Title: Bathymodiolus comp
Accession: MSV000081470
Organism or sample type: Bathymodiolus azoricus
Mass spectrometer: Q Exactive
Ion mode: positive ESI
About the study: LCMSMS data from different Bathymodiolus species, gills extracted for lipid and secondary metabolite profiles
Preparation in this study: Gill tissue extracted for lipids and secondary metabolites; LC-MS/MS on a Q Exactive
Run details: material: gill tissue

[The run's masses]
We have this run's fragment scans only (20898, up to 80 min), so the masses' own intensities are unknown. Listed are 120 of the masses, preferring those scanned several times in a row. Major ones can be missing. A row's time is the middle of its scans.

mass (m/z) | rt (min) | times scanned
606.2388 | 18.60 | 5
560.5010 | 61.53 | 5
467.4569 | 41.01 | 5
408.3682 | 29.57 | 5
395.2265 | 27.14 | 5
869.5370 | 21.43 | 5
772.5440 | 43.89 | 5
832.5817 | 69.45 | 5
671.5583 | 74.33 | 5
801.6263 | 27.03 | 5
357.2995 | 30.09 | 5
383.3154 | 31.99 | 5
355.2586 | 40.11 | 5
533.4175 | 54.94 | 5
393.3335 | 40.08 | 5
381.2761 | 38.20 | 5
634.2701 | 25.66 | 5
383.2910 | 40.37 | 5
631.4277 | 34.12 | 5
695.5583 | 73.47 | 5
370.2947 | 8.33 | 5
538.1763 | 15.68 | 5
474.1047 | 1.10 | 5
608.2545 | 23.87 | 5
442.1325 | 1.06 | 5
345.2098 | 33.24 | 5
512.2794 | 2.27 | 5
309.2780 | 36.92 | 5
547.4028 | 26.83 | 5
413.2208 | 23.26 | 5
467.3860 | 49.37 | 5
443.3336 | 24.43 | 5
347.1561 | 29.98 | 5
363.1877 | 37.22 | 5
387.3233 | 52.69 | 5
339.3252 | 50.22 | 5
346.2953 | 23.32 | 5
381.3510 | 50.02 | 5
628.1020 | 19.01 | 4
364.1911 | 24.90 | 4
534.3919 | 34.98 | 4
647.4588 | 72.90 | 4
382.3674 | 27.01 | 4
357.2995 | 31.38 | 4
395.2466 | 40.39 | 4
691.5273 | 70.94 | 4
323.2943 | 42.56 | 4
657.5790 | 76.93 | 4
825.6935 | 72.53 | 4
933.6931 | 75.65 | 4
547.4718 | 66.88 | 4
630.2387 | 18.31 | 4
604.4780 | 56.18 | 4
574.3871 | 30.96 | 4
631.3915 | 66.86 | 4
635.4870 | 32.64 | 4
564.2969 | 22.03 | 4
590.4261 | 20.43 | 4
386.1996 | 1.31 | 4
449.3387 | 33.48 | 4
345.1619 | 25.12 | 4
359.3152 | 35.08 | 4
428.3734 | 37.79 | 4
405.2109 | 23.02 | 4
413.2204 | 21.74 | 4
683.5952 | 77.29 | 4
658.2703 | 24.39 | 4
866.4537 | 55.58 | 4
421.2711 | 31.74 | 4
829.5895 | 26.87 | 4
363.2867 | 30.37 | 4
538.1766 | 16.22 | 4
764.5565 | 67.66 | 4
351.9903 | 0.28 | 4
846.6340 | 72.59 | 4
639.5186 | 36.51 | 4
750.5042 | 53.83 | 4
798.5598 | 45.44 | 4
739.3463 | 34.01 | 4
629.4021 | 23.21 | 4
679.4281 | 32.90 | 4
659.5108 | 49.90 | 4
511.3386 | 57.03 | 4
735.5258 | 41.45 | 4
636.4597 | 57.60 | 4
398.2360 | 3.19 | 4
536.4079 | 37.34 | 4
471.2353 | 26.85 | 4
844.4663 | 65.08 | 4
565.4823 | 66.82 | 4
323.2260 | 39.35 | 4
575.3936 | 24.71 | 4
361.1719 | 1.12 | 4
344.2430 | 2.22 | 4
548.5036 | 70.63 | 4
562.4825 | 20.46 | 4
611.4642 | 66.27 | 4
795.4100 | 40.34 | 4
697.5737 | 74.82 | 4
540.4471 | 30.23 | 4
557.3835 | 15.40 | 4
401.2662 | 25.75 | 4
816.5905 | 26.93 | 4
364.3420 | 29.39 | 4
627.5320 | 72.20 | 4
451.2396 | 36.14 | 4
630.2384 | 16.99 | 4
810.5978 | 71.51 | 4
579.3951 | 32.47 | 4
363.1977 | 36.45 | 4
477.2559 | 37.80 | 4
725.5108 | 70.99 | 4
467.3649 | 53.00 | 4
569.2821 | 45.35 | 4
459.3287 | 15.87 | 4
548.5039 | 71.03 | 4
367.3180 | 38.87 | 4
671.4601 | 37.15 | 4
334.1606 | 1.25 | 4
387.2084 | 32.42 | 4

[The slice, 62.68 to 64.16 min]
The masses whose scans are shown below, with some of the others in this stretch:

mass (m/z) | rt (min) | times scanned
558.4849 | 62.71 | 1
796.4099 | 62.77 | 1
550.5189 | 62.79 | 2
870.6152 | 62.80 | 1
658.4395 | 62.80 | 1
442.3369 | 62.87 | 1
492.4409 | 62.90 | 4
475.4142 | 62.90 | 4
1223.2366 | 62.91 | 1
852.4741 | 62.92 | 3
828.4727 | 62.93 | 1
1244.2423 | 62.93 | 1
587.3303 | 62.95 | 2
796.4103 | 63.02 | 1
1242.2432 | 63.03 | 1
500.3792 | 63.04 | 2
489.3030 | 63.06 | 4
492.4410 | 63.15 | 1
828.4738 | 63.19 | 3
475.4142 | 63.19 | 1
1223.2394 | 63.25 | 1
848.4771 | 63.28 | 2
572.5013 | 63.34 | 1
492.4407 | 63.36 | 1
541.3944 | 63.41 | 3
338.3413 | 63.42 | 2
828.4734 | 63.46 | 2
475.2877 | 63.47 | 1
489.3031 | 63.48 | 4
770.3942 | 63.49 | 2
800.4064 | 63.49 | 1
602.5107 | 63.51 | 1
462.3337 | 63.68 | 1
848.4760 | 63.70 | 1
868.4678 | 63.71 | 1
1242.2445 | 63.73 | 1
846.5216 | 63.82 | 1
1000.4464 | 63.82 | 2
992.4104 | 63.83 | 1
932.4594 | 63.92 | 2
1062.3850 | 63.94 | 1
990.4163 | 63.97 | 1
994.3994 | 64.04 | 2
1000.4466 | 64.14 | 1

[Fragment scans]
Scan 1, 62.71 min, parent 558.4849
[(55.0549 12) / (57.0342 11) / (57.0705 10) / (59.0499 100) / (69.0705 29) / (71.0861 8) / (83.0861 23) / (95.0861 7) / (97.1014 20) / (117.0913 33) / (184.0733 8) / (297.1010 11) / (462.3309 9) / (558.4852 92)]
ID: Probably Cer 34:2;O2, C34H65NO3, as [M+Na]+. Another ion of the same compound would help confirm this.
Peak formulas, by exact mass:
  m/z 55.0549 C4H7+
  m/z 57.0342 C3H5O+
  m/z 57.0705 C4H9+
  m/z 59.0499 C3H7O+
  m/z 69.0705 C5H9+
  m/z 71.0861 C5H11+
  m/z 83.0861 C6H11+
  m/z 95.0861 C7H11+
  m/z 97.1014 C7H13+
  m/z 117.0913 C6H13O2+
  m/z 558.4852 precursor

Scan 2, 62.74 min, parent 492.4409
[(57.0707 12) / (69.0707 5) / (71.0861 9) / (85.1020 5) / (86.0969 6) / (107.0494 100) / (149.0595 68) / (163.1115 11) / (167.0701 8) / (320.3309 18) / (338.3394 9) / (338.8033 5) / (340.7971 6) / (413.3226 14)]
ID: [M+NH4]+ of C31H54O3; a weak lead is octadecyl 3-(3-tert-butyl-4-hydroxyphenyl)propanoate, CCCCCCCCCCCCCCCCCCOC(=O)CCc1ccc(O)c(C(C)(C)C)c1 or something close to it. Class: Fatty Acyls.
Possible structures for C31H54O3 [M+NH4]+ (probability):
  28% octadecyl 3-(3-tert-butyl-4-hydroxyphenyl)propanoate, CCCCCCCCCCCCCCCCCCOC(=O)CCc1ccc(O)c(C(C)(C)C)c1
  3% tetradecyl 3-(3,5-ditert-butyl-4-hydroxyphenyl)propanoate, CCCCCCCCCCCCCCOC(=O)CCc1cc(C(C)(C)C)c(O)c(C(C)(C)C)c1
  69% something else
Peak formulas, by exact mass:
  m/z 57.0707 C4H9+
  m/z 69.0707 C5H9+
  m/z 71.0861 C5H11+
  m/z 85.1020 C6H13+
  m/z 107.0494 C7H7O+
  m/z 149.0595 C9H9O2+
  m/z 163.1115 C11H15O+
  m/z 167.0701 C9H11O3+
  m/z 320.3309 C22H42N+

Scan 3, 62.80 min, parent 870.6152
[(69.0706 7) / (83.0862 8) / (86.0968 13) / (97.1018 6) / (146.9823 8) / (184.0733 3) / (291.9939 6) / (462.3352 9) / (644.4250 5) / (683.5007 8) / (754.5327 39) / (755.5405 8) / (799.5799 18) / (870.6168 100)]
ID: Small ions: 97.1018 C7H13+, 86.0968 C5H12N+, 83.0862 C6H11+, 69.0706 C5H9+. No formula scored well. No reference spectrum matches.

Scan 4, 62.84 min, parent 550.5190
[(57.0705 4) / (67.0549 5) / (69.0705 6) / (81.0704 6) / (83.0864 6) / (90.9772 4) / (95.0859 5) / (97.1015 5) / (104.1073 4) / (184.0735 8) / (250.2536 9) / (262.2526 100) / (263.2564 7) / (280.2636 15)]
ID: Ion C35H68NO3+, likely [M+H]+ of C35H67NO3; structure open. Class: Fatty Acyls.
Peak formulas, by exact mass:
  m/z 67.0549 C5H7+
  m/z 69.0705 C5H9+
  m/z 81.0704 C6H9+
  m/z 83.0864 C6H11+
  m/z 95.0859 C7H11+
  m/z 97.1015 C7H13+
  m/z 104.1073 C5H14NO+
  m/z 250.2536 C17H32N+
  m/z 262.2526 C18H32N+
  m/z 280.2636 C18H34NO+

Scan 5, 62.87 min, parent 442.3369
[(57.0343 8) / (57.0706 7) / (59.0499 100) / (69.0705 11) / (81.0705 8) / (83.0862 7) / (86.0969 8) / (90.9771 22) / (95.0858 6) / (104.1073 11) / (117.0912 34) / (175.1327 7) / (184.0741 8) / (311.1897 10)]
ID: [M+NH4]+ of C21H44O8; probably PPG (7), CC(O)COC(C)COC(C)COC(C)COC(C)COC(C)COC(C)CO or a near isomer.
Possible structures for C21H44O8 [M+NH4]+ (probability):
  32% PPG (7), CC(O)COC(C)COC(C)COC(C)COC(C)COC(C)COC(C)CO
  6% CC(O)COCC(C)OCC(C)OCC(C)OCC(C)OCC(C)OCC(C)O
  62% something else
Peak formulas, by exact mass:
  m/z 57.0343 C3H5O+
  m/z 57.0706 C4H9+
  m/z 59.0499 C3H7O+
  m/z 69.0705 C5H9+
  m/z 81.0705 C6H9+
  m/z 83.0862 C6H11+
  m/z 95.0858 C7H11+
  m/z 117.0912 C6H13O2+
  m/z 175.1327 C9H19O3+

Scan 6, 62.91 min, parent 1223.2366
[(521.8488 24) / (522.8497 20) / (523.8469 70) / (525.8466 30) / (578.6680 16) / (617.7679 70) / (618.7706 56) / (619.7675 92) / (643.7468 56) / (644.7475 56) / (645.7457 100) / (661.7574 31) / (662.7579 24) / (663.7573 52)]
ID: No formula scored well. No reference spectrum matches.

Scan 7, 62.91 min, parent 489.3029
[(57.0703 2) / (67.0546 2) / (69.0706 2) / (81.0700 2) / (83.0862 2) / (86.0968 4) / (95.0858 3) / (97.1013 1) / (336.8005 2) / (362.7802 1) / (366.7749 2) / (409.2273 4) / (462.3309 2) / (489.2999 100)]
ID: Small ions: 97.1013 C7H13+, 95.0858 C7H11+, 86.0968 C5H12N+, 83.0862 C6H11+, 81.0700 C6H9+, 69.0706 C5H9+, 67.0546 C5H7+, 57.0703 C4H9+. No formula scored well. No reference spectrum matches.

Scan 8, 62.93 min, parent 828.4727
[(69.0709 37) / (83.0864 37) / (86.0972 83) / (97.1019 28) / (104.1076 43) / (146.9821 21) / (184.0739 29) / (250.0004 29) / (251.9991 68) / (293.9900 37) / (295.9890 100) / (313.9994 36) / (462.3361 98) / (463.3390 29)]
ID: Small ions: 104.1076 C5H14NO+, 97.1019 C7H13+, 86.0972 C5H12N+, 83.0864 C6H11+. Often a marker: 104.1076 (choline); isomers are possible. No formula scored well. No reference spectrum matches.

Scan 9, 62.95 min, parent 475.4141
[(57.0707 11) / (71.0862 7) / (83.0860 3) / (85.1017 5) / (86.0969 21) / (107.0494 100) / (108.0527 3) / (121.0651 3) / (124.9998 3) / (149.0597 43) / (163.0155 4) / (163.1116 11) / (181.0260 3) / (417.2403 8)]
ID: This mass peaks at the same time as that of scan 2, and together they fit one molecule, C31H54O3, as [M+NH4]+ there and [M+H]+ here. From this scan alone: Small ions: 107.0494 C7H7O+, 86.0969 C5H12N+, 71.0862 C5H11+, 57.0707 C4H9+. No formula scored well. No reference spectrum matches.

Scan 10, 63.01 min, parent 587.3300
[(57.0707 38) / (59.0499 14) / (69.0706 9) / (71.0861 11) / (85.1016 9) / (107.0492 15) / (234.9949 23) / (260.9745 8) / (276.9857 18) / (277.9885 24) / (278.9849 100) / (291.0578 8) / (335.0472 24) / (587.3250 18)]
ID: Small ions: 107.0492 C7H7O+, 85.1016 C6H13+, 71.0861 C5H11+, 69.0706 C5H9+, 59.0499 C3H7O+, 57.0707 C4H9+. No formula scored well. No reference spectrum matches.

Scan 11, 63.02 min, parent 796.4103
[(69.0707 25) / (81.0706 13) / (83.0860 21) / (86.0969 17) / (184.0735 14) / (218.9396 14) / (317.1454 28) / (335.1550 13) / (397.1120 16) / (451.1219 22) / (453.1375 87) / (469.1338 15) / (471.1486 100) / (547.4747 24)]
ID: Small ions: 86.0969 C5H12N+, 83.0860 C6H11+, 81.0706 C6H9+, 69.0707 C5H9+. No formula scored well. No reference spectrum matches.

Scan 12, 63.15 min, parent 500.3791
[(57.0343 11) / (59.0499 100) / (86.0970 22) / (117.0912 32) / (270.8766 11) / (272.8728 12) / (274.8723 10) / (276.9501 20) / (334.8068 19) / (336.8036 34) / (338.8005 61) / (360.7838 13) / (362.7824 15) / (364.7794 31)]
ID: Ion formula C24H54NO9+; adduct and structure open. Much of the strong signal is not assigned to this ion.

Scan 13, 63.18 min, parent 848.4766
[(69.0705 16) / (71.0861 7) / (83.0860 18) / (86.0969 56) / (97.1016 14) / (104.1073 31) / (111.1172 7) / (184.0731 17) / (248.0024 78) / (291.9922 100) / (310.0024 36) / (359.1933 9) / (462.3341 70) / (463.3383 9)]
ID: Small ions: 111.1172 C8H15+, 104.1073 C5H14NO+, 97.1016 C7H13+, 86.0969 C5H12N+, 83.0860 C6H11+, 71.0861 C5H11+, 69.0705 C5H9+. Often a marker: 104.1073 (choline); isomers are possible. No formula scored well. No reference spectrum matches.

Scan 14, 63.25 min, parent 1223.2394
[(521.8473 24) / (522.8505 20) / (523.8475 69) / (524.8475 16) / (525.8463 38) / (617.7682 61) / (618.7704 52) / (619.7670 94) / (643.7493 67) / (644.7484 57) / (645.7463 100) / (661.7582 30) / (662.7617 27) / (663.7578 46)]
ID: No formula scored well. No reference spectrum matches.

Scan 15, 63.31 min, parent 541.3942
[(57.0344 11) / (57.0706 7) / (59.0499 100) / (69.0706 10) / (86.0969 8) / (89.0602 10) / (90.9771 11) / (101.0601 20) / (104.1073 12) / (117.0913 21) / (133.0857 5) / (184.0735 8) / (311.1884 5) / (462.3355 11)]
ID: [M+H]+ of C27H56O10; probably PPG (9), CC(O)COC(C)COC(C)COC(C)COC(C)COC(C)COC(C)COC(C)COC(C)CO or a near isomer.
Possible structures for C27H56O10 [M+H]+ (probability):
  35% PPG (9), CC(O)COC(C)COC(C)COC(C)COC(C)COC(C)COC(C)COC(C)COC(C)CO
  65% something else
Peak formulas, by exact mass:
  m/z 57.0344 C3H5O+
  m/z 57.0706 C4H9+
  m/z 59.0499 C3H7O+
  m/z 69.0706 C5H9+
  m/z 89.0602 C4H9O2+
  m/z 101.0601 C5H9O2+
  m/z 117.0913 C6H13O2+
  m/z 133.0857 C6H13O3+

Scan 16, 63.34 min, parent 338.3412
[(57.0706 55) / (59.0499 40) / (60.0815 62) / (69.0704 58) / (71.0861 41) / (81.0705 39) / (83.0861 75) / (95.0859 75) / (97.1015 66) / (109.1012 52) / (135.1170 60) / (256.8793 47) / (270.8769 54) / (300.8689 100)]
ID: Ion formula C22H44NO+; adduct and structure open.
Peak formulas, by exact mass:
  m/z 57.0706 C4H9+
  m/z 59.0499 C3H7O+
  m/z 60.0815 C3H10N+
  m/z 69.0704 C5H9+
  m/z 71.0861 C5H11+
  m/z 81.0705 C6H9+
  m/z 83.0861 C6H11+
  m/z 95.0859 C7H11+
  m/z 97.1015 C7H13+
  m/z 109.1012 C8H13+
  m/z 135.1170 C10H15+

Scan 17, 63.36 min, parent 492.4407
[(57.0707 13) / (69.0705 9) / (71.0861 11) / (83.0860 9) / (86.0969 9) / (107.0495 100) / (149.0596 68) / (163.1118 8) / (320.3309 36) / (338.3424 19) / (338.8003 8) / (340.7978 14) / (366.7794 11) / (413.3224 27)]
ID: Ion formula C31H58NO3+; adduct and structure open. Class: Fatty Acyls.
Peak formulas, by exact mass:
  m/z 57.0707 C4H9+
  m/z 69.0705 C5H9+
  m/z 71.0861 C5H11+
  m/z 83.0860 C6H11+
  m/z 107.0495 C7H7O+
  m/z 149.0596 C9H9O2+
  m/z 163.1118 C11H15O+
  m/z 320.3309 C22H42N+
  m/z 338.3424 C22H44NO+

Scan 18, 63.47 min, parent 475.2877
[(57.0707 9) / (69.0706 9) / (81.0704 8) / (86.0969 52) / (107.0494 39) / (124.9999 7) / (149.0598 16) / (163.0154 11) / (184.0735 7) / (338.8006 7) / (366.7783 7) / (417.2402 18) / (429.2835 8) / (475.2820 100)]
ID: Mass differences fit CH2O2 to 429.2835. Small ions: 107.0494 C7H7O+, 86.0969 C5H12N+, 81.0704 C6H9+, 69.0706 C5H9+, 57.0707 C4H9+. No formula scored well. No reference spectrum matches.

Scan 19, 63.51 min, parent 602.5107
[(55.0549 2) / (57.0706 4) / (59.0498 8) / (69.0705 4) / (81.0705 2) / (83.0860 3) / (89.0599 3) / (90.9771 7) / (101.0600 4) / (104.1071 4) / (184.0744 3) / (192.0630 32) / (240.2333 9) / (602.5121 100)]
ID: Small ions: 104.1071 C5H14NO+, 101.0600 C5H9O2+, 89.0599 C4H9O2+, 83.0860 C6H11+, 81.0705 C6H9+, 69.0705 C5H9+, 59.0498 C3H7O+, 57.0706 C4H9+, 55.0549 C4H7+. No formula scored well. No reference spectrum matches.

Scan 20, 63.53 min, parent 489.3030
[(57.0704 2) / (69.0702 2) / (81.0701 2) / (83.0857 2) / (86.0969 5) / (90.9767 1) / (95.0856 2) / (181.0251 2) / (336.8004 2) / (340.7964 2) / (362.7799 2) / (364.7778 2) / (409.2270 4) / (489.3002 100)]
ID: Small ions: 95.0856 C7H11+, 86.0969 C5H12N+, 83.0857 C6H11+, 81.0701 C6H9+, 69.0702 C5H9+, 57.0704 C4H9+. No formula scored well. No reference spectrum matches.

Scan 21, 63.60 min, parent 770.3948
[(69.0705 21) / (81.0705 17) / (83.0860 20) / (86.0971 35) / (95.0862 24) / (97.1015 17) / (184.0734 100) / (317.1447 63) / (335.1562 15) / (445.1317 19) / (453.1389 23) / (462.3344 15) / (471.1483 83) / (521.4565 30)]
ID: Small ions: 97.1015 C7H13+, 95.0862 C7H11+, 86.0971 C5H12N+, 83.0860 C6H11+, 81.0705 C6H9+, 69.0705 C5H9+. No formula scored well. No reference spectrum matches.

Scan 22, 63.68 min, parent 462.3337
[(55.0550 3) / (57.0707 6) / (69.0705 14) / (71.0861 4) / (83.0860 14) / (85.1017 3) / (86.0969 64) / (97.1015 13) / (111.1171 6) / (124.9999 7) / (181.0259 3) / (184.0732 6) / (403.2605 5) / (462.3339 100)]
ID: Small ions: 111.1171 C8H15+, 97.1015 C7H13+, 86.0969 C5H12N+, 83.0860 C6H11+, 71.0861 C5H11+, 69.0705 C5H9+, 57.0707 C4H9+, 55.0550 C4H7+. Candidate ion formulas, none certain: C24H49NO5P+ 0.42. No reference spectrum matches.

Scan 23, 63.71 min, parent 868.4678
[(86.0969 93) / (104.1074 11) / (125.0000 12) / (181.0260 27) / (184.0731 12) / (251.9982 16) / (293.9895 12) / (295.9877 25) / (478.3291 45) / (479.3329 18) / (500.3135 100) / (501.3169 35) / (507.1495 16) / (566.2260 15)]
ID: Small ions: 104.1074 C5H14NO+, 86.0969 C5H12N+. No formula scored well. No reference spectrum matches.

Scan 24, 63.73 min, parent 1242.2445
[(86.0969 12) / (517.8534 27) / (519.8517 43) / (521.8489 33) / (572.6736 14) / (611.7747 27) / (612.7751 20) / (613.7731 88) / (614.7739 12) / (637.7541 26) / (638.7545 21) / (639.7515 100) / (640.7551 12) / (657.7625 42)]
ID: Small ions: 86.0969 C5H12N+. No formula scored well. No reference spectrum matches.

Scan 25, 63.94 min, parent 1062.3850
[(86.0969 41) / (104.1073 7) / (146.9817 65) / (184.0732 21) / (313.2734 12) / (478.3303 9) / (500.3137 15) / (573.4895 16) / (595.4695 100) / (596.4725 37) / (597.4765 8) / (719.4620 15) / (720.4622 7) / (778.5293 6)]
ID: Small ions: 104.1073 C5H14NO+, 86.0969 C5H12N+. No formula scored well. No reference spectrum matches.

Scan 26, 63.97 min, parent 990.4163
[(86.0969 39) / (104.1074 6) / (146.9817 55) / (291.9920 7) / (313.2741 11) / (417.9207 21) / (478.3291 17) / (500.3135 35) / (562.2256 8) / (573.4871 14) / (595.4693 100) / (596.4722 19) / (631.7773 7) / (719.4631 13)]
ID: Small ions: 104.1074 C5H14NO+, 86.0969 C5H12N+. No formula scored well. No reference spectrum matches.

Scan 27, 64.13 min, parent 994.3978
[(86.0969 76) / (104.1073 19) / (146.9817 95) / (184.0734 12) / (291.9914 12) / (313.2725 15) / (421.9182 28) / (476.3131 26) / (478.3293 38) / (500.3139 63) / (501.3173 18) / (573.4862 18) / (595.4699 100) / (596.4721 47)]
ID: Small ions: 104.1073 C5H14NO+, 86.0969 C5H12N+. Often a marker: 104.1073 (choline); isomers are possible. No formula scored well. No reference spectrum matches.

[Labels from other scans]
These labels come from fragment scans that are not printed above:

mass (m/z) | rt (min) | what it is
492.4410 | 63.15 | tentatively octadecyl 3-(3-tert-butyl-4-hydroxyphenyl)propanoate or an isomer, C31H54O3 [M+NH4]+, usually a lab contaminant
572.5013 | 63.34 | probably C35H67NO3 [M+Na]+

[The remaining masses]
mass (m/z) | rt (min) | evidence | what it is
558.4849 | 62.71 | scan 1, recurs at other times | likely Cer 34:2;O2, C34H65NO3 [M+Na]+ (perhaps background, or a peak's tail)
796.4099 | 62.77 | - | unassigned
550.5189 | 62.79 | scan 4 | probably C35H67NO3 [M+H]+
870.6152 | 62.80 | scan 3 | unassigned
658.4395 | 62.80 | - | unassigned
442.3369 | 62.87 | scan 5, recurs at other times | likely PPG (7) or an isomer, C21H44O8 [M+NH4]+, usually a lab contaminant (perhaps background, or a peak's tail)
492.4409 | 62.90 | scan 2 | tentatively octadecyl 3-(3-tert-butyl-4-hydroxyphenyl)propanoate or an isomer, C31H54O3 [M+NH4]+, usually a lab contaminant
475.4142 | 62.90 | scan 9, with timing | probably [M+H]+ of the molecule that gives 492.4409 (C31H54O3), usually a lab contaminant
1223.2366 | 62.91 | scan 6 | unassigned
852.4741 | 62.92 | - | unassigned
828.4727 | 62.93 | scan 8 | unassigned
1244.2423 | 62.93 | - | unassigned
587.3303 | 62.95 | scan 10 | unassigned
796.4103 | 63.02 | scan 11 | unassigned
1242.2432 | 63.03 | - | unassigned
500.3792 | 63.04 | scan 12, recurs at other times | probably C24H54NO9+ (the spectrum may be mixed) (perhaps background, or a peak's tail)
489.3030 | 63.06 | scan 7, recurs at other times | unassigned (perhaps background, or a peak's tail)
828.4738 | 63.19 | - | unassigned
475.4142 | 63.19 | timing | probably [M+H]+ of the molecule that gives 492.4410 (C31H54O3), usually a lab contaminant
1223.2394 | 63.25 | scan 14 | unassigned
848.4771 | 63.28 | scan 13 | unassigned
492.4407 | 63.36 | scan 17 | C31H58NO3+
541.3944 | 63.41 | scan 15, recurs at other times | likely PPG (9) or an isomer, C27H56O10 [M+H]+, usually a lab contaminant (perhaps background, or a peak's tail)
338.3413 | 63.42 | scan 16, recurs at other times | C22H44NO+ (perhaps background, or a peak's tail)
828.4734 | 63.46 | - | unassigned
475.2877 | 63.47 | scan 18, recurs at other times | unassigned (perhaps background, or a peak's tail)
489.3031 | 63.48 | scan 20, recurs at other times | unassigned (perhaps background, or a peak's tail)
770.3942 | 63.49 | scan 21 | unassigned
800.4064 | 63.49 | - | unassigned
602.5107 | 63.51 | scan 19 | unassigned
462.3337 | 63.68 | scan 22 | unassigned
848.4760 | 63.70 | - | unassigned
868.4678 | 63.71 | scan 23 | unassigned
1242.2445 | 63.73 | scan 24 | unassigned
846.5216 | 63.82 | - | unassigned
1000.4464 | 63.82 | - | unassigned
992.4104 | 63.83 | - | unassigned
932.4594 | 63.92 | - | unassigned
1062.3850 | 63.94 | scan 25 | unassigned
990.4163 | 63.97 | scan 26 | unassigned
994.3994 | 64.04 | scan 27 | unassigned
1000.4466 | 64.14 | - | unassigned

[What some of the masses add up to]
- At 62.90 min, 2 masses probably come from one molecule, tentatively octadecyl 3-(3-tert-butyl-4-hydroxyphenyl)propanoate or an isomer (C31H54O3), usually a lab contaminant: 492.4409 [M+NH4]+ and 475.4142 [M+H]+.
- At 63.15 min, 2 masses probably come from one molecule, tentatively octadecyl 3-(3-tert-butyl-4-hydroxyphenyl)propanoate or an isomer (C31H54O3), usually a lab contaminant: 492.4410 [M+NH4]+ and 475.4142 [M+H]+.